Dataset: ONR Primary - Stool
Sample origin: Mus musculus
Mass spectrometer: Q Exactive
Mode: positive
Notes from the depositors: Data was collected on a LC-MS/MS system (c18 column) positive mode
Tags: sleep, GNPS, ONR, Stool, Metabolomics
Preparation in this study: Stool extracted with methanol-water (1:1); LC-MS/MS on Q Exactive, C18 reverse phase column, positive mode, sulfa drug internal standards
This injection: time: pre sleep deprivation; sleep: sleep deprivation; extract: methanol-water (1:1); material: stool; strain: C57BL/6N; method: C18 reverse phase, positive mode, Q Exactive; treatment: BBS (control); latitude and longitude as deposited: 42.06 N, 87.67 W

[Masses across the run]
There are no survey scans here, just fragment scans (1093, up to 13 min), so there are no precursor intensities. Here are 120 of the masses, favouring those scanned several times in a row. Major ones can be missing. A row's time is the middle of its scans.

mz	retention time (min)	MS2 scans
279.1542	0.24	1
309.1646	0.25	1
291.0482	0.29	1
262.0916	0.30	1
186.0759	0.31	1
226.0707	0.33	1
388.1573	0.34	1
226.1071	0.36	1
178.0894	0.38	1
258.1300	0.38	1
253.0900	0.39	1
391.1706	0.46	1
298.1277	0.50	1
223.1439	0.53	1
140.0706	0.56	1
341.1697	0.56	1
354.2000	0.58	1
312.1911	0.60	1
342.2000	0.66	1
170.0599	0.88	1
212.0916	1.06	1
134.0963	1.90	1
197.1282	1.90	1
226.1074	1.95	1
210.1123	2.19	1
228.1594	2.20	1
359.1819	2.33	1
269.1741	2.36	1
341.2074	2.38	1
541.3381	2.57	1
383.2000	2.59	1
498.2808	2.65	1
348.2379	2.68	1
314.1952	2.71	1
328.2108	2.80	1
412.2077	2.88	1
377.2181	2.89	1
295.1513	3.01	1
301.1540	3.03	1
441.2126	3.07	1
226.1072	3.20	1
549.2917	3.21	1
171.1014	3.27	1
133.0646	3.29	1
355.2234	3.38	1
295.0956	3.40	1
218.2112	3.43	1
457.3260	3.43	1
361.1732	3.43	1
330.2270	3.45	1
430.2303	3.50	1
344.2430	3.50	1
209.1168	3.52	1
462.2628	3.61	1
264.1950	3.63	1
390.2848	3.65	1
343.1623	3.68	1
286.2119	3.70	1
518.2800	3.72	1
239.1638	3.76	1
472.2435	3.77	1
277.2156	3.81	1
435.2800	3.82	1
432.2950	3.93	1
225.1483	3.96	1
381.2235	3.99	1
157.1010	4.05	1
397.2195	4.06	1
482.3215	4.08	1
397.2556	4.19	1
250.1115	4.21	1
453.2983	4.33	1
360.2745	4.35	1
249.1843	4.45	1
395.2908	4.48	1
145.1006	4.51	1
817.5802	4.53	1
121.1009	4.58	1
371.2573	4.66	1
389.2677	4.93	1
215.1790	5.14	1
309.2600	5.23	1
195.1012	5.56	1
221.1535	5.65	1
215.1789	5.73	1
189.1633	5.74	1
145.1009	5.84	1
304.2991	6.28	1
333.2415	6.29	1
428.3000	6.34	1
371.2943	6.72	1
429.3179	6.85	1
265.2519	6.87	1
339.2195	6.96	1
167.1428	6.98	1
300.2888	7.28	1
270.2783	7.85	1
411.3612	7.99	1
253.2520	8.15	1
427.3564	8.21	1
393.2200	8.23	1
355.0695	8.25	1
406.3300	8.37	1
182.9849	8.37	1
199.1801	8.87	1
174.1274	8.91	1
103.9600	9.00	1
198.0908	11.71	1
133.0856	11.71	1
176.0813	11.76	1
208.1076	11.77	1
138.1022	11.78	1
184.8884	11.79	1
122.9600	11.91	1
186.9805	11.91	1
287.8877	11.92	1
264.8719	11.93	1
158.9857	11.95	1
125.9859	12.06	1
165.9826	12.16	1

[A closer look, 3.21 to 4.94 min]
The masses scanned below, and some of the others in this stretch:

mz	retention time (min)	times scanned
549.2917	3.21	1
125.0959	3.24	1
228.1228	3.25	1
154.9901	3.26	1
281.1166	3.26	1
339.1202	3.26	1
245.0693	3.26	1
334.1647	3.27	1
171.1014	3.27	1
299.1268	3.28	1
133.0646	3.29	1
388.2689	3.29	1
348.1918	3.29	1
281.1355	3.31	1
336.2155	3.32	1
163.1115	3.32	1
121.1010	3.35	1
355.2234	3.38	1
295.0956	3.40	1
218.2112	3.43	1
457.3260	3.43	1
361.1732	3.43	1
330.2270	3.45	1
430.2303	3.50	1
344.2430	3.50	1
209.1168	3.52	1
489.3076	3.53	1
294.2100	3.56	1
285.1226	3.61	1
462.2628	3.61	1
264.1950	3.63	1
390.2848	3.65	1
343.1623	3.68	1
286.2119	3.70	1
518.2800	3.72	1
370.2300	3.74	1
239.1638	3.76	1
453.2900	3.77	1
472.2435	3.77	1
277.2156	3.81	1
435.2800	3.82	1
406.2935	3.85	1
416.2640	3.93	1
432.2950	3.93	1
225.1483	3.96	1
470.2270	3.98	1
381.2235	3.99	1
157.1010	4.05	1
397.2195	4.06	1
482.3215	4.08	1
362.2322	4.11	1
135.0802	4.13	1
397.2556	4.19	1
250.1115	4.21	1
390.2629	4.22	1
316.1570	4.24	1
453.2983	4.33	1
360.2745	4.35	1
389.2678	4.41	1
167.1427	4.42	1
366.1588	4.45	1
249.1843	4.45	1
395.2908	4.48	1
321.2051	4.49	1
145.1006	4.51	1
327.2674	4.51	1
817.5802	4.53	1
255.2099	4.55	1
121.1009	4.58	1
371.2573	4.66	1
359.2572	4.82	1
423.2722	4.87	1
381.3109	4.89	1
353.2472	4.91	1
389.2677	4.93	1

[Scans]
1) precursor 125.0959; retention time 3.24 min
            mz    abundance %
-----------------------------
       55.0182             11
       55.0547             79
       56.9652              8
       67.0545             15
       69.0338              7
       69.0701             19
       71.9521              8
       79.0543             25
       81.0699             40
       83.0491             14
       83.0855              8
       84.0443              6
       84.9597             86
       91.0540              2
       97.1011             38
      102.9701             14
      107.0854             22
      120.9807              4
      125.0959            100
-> C8H13O+; most likely C8H12O as [M+H]+. No structure assigned.
Peak assignments:
125.0959 C8H13O+ (precursor)
107.0854 C8H11+ (loss of H2O)
97.1011 C7H13+ (loss of CO)
83.0855 C6H11+ (loss of C2H2O)
83.0491 C5H7O+ (loss of C3H6)
81.0699 C6H9+ (loss of C2H4O)
79.0543 C6H7+ (loss of C2H6O)
69.0701 C5H9+ (loss of C3H4O)
69.0338 C4H5O+ (loss of C4H8)
67.0545 C5H7+ (loss of C3H6O)
55.0547 C4H7+ (loss of C4H6O)
55.0182 C3H3O+ (loss of C5H10)

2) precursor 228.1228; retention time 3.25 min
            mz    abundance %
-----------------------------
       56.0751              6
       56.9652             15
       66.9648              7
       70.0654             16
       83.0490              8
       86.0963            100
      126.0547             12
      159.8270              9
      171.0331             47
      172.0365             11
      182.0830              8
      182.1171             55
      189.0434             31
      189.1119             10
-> The ion is C11H18NO4+. Class: Carboxylic acids and derivatives.
Peak assignments:
189.1119 C9H17O4+ (loss of C2HN)
182.1171 C10H16NO2+ (loss of CH2O2)
126.0547 C6H8NO2+
86.0963 C5H12N+
83.0490 C5H7O+
70.0654 C4H8N+

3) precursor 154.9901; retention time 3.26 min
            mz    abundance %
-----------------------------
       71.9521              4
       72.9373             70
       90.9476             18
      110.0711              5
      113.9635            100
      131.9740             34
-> Reads as inorganic or metal-containing ion.

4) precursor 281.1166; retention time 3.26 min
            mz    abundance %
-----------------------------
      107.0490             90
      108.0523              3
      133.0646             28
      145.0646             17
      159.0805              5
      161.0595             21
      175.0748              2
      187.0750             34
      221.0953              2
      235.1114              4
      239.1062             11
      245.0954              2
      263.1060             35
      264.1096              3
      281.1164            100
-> The ion is C18H17O3+.
Peak assignments:
281.1164 C18H17O3+ (precursor)
263.1060 C18H15O2+ (loss of H2O)
239.1062 C16H15O2+ (loss of C2H2O)
235.1114 C17H15O+ (loss of CH2O2)
187.0750 C12H11O2+ (loss of C6H6O)
161.0595 C10H9O2+
159.0805 C11H11O+
145.0646 C10H9O+
133.0646 C9H9O+
107.0490 C7H7O+

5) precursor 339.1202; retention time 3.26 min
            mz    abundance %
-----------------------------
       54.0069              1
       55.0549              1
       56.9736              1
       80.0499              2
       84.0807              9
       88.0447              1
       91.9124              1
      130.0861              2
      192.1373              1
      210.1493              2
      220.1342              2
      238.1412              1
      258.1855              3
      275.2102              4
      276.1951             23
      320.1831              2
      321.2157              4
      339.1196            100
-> Small ions: 130.0861 C6H12NO2+, 84.0807 C5H10N+, 80.0499 C5H6N+. Possible markers: 84.0807 (lysine or pipecolate immonium).

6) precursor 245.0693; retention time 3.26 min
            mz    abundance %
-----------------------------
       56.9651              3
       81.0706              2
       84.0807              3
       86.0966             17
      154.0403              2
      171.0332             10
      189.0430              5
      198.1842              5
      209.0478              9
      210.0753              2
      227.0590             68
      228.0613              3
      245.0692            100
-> Reads as metal adduct ion.

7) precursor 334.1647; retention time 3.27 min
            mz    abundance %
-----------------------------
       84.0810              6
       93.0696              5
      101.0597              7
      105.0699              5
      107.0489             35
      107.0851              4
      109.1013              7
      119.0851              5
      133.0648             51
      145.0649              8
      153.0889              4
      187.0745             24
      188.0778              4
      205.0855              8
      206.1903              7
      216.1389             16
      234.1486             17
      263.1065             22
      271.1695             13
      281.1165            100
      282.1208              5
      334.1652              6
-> C18H24NO5+; most likely C18H20O5 as [M+NH4]+. No structure assigned.
Peak assignments:
334.1652 C18H24NO5+ (precursor)
281.1165 C18H17O3+ (loss of 2 H2O + NH3)
263.1065 C18H15O2+
234.1486 C14H20NO2+
216.1389 C14H18NO+
205.0855 C12H13O3+
187.0745 C12H11O2+
145.0649 C10H9O+
133.0648 C9H9O+
119.0851 C9H11+
109.1013 C8H13+
107.0851 C8H11+
107.0489 C7H7O+
105.0699 C8H9+
101.0597 C5H9O2+
93.0696 C7H9+
Possible structures for C18H20O5 [M+NH4]+ (probability):
O=C(O)C(Cc1cccc(O)c1)C(CO)Cc1cccc(O)c1 (in silico), p=0.17
none of these, p=0.83

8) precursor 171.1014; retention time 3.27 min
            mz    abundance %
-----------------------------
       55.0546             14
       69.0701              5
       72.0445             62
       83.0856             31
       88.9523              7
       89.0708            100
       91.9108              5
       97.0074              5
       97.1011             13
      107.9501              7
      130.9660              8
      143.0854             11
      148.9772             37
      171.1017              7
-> The ion is C9H15O3+. This scan alone may not settle the call.

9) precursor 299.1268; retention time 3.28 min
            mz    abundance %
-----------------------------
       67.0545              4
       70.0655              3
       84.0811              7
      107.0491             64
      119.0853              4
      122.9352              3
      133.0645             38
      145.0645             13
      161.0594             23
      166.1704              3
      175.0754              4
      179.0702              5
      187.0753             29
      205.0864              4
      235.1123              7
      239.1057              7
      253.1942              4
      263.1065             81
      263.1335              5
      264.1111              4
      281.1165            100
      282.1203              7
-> Appears at about the same time as scan 7, and together they fit one molecule, C18H20O5, as [M+NH4]+ there and [M+H-H2O]+ here. From this scan alone: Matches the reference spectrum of Enterolactone. Formula C18H18O4, ion [M+H]+, structure O=C1OCC(Cc2cccc(O)c2)C1Cc1cccc(O)c1. Class: Lignans, neolignans and related compounds > Furanoid lignans.
Peak assignments:
281.1165 C18H17O3+ (loss of H2O)
263.1065 C18H15O2+ (loss of 2 H2O)
239.1057 C16H15O2+ (loss of C2H4O2)
235.1123 C17H15O+ (loss of CH2O2 + H2O)
205.0864 C12H13O3+ (loss of C6H6O)
187.0753 C12H11O2+
179.0702 C10H11O3+
161.0594 C10H9O2+
145.0645 C10H9O+
133.0645 C9H9O+
107.0491 C7H7O+

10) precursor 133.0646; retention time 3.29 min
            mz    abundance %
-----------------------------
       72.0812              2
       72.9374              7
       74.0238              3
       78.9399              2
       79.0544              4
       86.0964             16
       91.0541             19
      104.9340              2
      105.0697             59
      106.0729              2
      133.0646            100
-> Mass differences fit CO to 105.0697, C2H2O to 91.0541. Small ions: 105.0697 C8H9+, 91.0541 C7H7+, 86.0964 C5H12N+, 79.0544 C6H7+. Possible markers: 91.0541 (benzyl or tropylium), 86.0964 (leucine or isoleucine immonium).

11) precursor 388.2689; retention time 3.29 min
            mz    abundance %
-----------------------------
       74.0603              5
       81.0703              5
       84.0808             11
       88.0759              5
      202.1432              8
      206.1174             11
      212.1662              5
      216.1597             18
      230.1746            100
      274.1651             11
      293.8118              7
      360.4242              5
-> Ion formula probably C20H38NO6+. This scan alone may not settle the call.
Peak assignments:
274.1651 C13H24NO5+
230.1746 C12H24NO3+
216.1597 C11H22NO3+
206.1174 C12H16NO2+
202.1432 C10H20NO3+
88.0759 C4H10NO+
84.0808 C5H10N+
81.0703 C6H9+
74.0603 C3H8NO+

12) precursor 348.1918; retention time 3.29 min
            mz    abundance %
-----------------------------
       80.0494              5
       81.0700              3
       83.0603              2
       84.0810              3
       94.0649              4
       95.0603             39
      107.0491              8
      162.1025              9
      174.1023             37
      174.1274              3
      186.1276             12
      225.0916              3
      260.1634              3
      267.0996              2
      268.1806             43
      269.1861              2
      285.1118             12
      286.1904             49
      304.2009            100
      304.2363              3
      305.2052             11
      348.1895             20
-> Ranked ion formulas (unconfirmed): C18H26N3O4+ 0.08. Small ions: 174.1023 C10H12N3+, 162.1025 C9H12N3+, 107.0491 C7H7O+, 95.0603 C5H7N2+.

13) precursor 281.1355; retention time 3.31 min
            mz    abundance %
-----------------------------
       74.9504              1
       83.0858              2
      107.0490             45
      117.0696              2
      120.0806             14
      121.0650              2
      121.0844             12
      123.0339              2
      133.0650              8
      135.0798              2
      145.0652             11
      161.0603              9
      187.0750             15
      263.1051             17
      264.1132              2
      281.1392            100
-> Small ions: 120.0806 C8H10N+. Possible markers: 120.0806 (phenylalanine immonium).

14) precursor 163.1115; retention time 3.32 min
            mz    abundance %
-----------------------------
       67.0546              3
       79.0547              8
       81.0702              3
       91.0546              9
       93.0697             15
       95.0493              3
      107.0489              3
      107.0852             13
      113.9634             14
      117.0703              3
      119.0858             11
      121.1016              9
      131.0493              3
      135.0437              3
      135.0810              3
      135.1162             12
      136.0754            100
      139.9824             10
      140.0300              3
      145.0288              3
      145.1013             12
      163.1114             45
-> The ion is C11H15O+. Much of the strong signal is not assigned to this ion.

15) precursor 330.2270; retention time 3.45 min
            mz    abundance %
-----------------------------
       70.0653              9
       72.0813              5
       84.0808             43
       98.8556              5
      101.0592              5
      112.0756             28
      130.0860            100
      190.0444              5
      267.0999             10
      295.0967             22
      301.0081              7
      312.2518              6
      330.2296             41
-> C17H32NO5+; most likely C17H31NO5 as [M+H]+. No structure assigned.
Peak assignments:
330.2296 C17H32NO5+ (precursor)
130.0860 C6H12NO2+
112.0756 C6H10NO+
101.0592 C5H9O2+
84.0808 C5H10N+
72.0813 C4H10N+
70.0653 C4H8N+

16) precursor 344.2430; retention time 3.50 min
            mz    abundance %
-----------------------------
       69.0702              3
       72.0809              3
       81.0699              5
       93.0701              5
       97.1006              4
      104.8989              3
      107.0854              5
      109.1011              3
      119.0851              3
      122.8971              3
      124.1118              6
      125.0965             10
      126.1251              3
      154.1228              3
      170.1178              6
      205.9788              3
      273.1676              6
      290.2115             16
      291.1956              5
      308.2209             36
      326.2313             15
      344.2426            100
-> The ion is C18H34NO5+.
Peak assignments:
344.2426 C18H34NO5+ (precursor)
326.2313 C18H32NO4+ (loss of H2O)
308.2209 C18H30NO3+ (loss of 2 H2O)
291.1956 C18H27O3+ (loss of 2 H2O + NH3)
290.2115 C18H28NO2+ (loss of 3 H2O)
170.1178 C9H16NO2+
154.1228 C9H16NO+
125.0965 C8H13O+
124.1118 C8H14N+
119.0851 C9H11+
109.1011 C8H13+
107.0854 C8H11+
97.1006 C7H13+
93.0701 C7H9+
81.0699 C6H9+
72.0809 C4H10N+
69.0702 C5H9+

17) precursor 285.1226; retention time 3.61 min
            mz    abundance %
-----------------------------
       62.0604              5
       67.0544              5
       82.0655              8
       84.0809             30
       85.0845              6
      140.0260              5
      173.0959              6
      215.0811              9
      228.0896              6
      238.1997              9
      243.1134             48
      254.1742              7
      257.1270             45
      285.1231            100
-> The ion is C16H17N2O3+.
Peak assignments:
285.1231 C16H17N2O3+ (precursor)
243.1134 C14H15N2O2+ (loss of C2H2O)
228.0896 C13H12N2O2+•
215.0811 C12H11N2O2+ (loss of C4H6O)
173.0959 C12H13O+
84.0809 C5H10N+
82.0655 C5H8N+
67.0544 C5H7+
62.0604 C2H8NO+

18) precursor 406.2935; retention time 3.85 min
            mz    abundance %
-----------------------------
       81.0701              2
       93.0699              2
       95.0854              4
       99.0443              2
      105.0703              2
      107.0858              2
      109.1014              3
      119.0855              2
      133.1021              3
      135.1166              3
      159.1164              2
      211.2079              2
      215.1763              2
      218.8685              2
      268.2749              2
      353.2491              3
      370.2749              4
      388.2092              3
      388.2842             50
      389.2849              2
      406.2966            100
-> C24H40NO4+; most likely C24H39NO4 as [M+H]+. No structure assigned.
Peak assignments:
406.2966 C24H40NO4+ (precursor)
388.2842 C24H38NO3+ (loss of H2O)
370.2749 C24H36NO2+ (loss of 2 H2O)
135.1166 C10H15+
119.0855 C9H11+
109.1014 C8H13+
99.0443 C5H7O2+
95.0854 C7H11+
93.0699 C7H9+
81.0701 C6H9+
Possible structures for C24H39NO4 [M+H]+ (probability):
CC(CCC(=O)O)C1CCC2C3NC(=O)CC4CC(O)CCC4(C)C3CCC12C, p=0.14
CC(CCC(=O)O)C1CCC2C3C(=NO)CC4CC(O)CCC4(C)C3CCC12C, p=0.10
CC(CCC(=O)O)C1CCC2C3CCC4CC(O)CCC4(C)C3CC(=O)NC12C, p=0.04
none of these, p=0.72

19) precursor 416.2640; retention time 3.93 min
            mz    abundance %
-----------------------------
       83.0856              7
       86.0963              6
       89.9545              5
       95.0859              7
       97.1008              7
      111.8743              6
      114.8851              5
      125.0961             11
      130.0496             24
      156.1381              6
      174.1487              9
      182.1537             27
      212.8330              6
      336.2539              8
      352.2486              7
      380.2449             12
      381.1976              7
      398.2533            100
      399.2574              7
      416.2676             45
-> Ion formula probably C21H38NO7+.
Peak assignments:
416.2676 C21H38NO7+ (precursor)
398.2533 C21H36NO6+ (loss of H2O)
352.2486 C20H34NO4+ (loss of CH2O2 + H2O)
336.2539 C20H34NO3+ (loss of CH4O4)
182.1537 C11H20NO+
174.1487 C9H20NO2+
156.1381 C9H18NO+
130.0496 C5H8NO3+
125.0961 C8H13O+
97.1008 C7H13+
95.0859 C7H11+
86.0963 C5H12N+
83.0856 C6H11+

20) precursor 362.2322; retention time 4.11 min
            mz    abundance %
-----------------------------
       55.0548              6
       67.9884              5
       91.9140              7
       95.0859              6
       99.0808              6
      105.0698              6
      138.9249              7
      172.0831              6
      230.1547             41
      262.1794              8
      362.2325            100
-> Ion formula probably C21H32NO4+.

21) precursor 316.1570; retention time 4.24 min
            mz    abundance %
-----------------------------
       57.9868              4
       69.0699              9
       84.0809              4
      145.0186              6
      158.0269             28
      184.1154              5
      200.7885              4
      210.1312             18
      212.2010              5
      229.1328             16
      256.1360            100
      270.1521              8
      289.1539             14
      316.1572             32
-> Ion formula probably C15H26NO4S+.
Peak assignments:
316.1572 C15H26NO4S+ (precursor)
270.1521 C14H24NO2S+ (loss of CH2O2)
256.1360 C13H22NO2S+ (loss of C2H4O2)
212.2010 C13H26NO+
210.1312 C12H20NS+
184.1154 C10H18NS+
158.0269 C6H8NO2S+
69.0699 C5H9+

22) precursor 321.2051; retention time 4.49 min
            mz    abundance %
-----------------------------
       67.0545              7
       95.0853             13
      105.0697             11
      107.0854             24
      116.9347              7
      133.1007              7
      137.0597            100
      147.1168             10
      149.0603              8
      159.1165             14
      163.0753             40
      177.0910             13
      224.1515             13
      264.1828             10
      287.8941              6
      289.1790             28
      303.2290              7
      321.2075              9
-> The ion is C19H29O4+.
Peak assignments:
321.2075 C19H29O4+ (precursor)
289.1790 C18H25O3+ (loss of CH4O)
177.0910 C11H13O2+
163.0753 C10H11O2+
159.1165 C12H15+
149.0603 C9H9O2+
147.1168 C11H15+
137.0597 C8H9O2+
133.1007 C10H13+
107.0854 C8H11+
105.0697 C8H9+
95.0853 C7H11+
67.0545 C5H7+

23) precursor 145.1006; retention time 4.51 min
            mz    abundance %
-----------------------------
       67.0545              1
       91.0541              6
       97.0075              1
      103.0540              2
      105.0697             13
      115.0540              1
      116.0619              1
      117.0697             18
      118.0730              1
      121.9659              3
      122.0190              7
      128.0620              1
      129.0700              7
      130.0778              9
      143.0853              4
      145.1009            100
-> The ion is C11H13+.
Peak assignments:
145.1009 C11H13+ (precursor)
130.0778 C10H10+•
129.0700 C10H9+ (loss of CH4)
117.0697 C9H9+ (loss of C2H4)
115.0540 C9H7+ (loss of C2H6)
105.0697 C8H9+ (loss of C3H4)
103.0540 C8H7+ (loss of C3H6)
91.0541 C7H7+ (loss of C4H6)
67.0545 C5H7+ (loss of C6H6)

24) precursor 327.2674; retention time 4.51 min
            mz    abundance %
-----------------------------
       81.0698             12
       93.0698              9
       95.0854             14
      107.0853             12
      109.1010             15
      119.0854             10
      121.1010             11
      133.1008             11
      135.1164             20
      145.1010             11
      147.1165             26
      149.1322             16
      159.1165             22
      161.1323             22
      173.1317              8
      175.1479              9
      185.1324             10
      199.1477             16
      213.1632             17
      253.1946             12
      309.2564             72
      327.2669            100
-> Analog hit: Lithocholic acid | CC(CCC(=O)O)C1CCC2C3CCC4CC(O)CCC4(C)C3CCC12C | [M+H-2H2O]+ | delta -14.0157 | -CH2. (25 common, 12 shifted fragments) That gives C23H35O+. The link is tentative.
Peak assignments:
327.2669 C23H35O+ (precursor)
309.2564 C23H33+ (loss of H2O)
253.1946 C19H25+ (loss of C4H10O)
213.1632 C16H21+
199.1477 C15H19+
185.1324 C14H17+
175.1479 C13H19+
173.1317 C13H17+
161.1323 C12H17+
159.1165 C12H15+
149.1322 C11H17+
147.1165 C11H15+
145.1010 C11H13+
135.1164 C10H15+
133.1008 C10H13+
121.1010 C9H13+
119.0854 C9H11+
109.1010 C8H13+
107.0853 C8H11+
95.0854 C7H11+
93.0698 C7H9+
81.0698 C6H9+

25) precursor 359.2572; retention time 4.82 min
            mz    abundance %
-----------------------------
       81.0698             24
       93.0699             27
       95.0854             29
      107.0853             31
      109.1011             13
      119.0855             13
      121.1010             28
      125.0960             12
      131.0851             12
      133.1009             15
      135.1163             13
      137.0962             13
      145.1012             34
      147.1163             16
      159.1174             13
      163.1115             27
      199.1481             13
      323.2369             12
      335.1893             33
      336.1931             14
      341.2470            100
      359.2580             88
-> The ion is C23H35O3+. Class: Steroids and steroid derivatives.
Peak assignments:
359.2580 C23H35O3+ (precursor)
341.2470 C23H33O2+ (loss of H2O)
323.2369 C23H31O+ (loss of 2 H2O)
199.1481 C15H19+
163.1115 C11H15O+
159.1174 C12H15+
147.1163 C11H15+
145.1012 C11H13+
137.0962 C9H13O+
135.1163 C10H15+
133.1009 C10H13+
131.0851 C10H11+
125.0960 C8H13O+
121.1010 C9H13+
119.0855 C9H11+
109.1011 C8H13+
107.0853 C8H11+
95.0854 C7H11+
93.0699 C7H9+
81.0698 C6H9+

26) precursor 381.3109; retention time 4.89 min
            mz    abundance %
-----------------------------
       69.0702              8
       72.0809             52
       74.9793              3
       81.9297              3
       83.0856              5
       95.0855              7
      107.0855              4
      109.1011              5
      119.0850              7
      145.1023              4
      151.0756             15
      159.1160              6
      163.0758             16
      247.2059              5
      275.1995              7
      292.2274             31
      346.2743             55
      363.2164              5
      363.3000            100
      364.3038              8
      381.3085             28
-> C22H41N2O3+; most likely C22H40N2O3 as [M+H]+. No structure assigned.
Peak assignments:
381.3085 C22H41N2O3+ (precursor)
363.3000 C22H39N2O2+ (loss of H2O)
346.2743 C22H36NO2+ (loss of H2O + NH3)
292.2274 C18H30NO2+ (loss of C4H11NO)
247.2059 C17H27O+
163.0758 C10H11O2+
159.1160 C12H15+
151.0756 C9H11O2+
119.0850 C9H11+
109.1011 C8H13+
95.0855 C7H11+
83.0856 C6H11+
72.0809 C4H10N+
69.0702 C5H9+

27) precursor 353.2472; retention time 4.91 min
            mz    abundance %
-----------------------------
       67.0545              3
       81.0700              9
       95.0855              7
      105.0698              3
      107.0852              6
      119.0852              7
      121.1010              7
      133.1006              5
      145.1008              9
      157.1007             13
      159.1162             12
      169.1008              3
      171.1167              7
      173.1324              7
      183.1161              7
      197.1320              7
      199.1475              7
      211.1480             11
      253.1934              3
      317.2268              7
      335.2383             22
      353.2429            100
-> Mass differences fit 2 H2O to 317.2268. Small ions: 173.1324 C13H17+, 171.1167 C13H15+, 169.1008 C13H13+, 159.1162 C12H15+, 157.1007 C12H13+, 145.1008 C11H13+, 133.1006 C10H13+, 121.1010 C9H13+, 119.0852 C9H11+, 107.0852 C8H11+, 105.0698 C8H9+, 95.0855 C7H11+, 81.0700 C6H9+, 67.0545 C5H7+.

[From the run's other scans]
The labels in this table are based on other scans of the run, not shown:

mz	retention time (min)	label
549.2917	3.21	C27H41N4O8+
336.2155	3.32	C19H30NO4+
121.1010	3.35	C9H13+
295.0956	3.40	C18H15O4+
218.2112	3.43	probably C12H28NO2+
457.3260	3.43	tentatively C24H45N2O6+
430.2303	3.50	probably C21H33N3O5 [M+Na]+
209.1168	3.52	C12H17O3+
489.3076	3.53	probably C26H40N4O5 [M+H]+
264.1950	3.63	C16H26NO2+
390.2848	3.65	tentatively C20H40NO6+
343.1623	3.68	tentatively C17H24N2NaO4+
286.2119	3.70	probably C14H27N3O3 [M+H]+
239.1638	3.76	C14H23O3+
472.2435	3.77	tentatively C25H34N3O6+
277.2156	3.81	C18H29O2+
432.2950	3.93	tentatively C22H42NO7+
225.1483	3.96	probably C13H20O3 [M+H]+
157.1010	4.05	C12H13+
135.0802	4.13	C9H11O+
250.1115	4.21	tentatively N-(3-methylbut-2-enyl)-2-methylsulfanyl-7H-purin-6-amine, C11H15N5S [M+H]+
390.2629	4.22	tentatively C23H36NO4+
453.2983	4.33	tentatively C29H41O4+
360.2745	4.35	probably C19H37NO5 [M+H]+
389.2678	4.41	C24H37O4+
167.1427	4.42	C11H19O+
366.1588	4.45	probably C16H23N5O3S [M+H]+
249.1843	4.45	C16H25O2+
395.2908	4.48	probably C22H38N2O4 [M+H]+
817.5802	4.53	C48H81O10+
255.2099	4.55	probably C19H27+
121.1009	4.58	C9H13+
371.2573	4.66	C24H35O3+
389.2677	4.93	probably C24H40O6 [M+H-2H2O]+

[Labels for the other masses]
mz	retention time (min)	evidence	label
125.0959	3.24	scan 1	probably C8H12O [M+H]+
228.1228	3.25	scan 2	C11H18NO4+
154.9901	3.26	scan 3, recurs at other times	probably an inorganic or metal-containing ion (perhaps background, or a peak's tail)
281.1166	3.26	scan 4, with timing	probably [M+H-H2O]+ of the molecule that gives 299.1268 (putatively Enterolactone)
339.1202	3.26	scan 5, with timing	probably [M+Na]+ of the molecule that gives 334.1647 (C18H20O5)
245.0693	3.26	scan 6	probably a metal adduct ion
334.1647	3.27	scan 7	probably C18H20O5 [M+NH4]+
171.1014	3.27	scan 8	probably C9H15O3+
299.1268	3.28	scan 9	putatively Enterolactone, C18H18O4 [M+H]+
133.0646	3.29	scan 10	unknown
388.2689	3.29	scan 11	tentatively C20H38NO6+
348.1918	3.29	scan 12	unknown
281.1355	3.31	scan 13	unknown
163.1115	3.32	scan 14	probably C11H15O+ (the spectrum may be mixed)
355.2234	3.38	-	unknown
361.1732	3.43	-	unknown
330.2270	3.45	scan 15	probably C17H31NO5 [M+H]+
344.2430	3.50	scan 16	C18H34NO5+
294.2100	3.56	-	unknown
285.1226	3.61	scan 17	C16H17N2O3+
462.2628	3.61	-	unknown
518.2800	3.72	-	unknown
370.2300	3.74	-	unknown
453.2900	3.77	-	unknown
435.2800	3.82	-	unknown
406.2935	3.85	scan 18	probably C24H39NO4 [M+H]+
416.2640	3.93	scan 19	tentatively C21H38NO7+
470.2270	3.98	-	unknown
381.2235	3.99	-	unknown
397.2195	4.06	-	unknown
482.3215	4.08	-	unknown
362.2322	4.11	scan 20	tentatively C21H32NO4+
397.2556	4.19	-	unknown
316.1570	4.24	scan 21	tentatively C15H26NO4S+
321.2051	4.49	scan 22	C19H29O4+
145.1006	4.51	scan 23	C11H13+
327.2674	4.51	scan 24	C23H35O+
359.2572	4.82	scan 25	C23H35O3+
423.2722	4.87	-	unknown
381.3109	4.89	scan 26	probably C22H40N2O3 [M+H]+
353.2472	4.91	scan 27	unknown

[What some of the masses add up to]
- At 3.27 min, 2 masses probably come from one molecule, C18H20O5: 334.1647 [M+NH4]+ and 339.1202 [M+Na]+.
- At 3.28 min, 2 masses probably come from one molecule, putatively Enterolactone (C18H18O4): 299.1268 [M+H]+ and 281.1166 [M+H-H2O]+.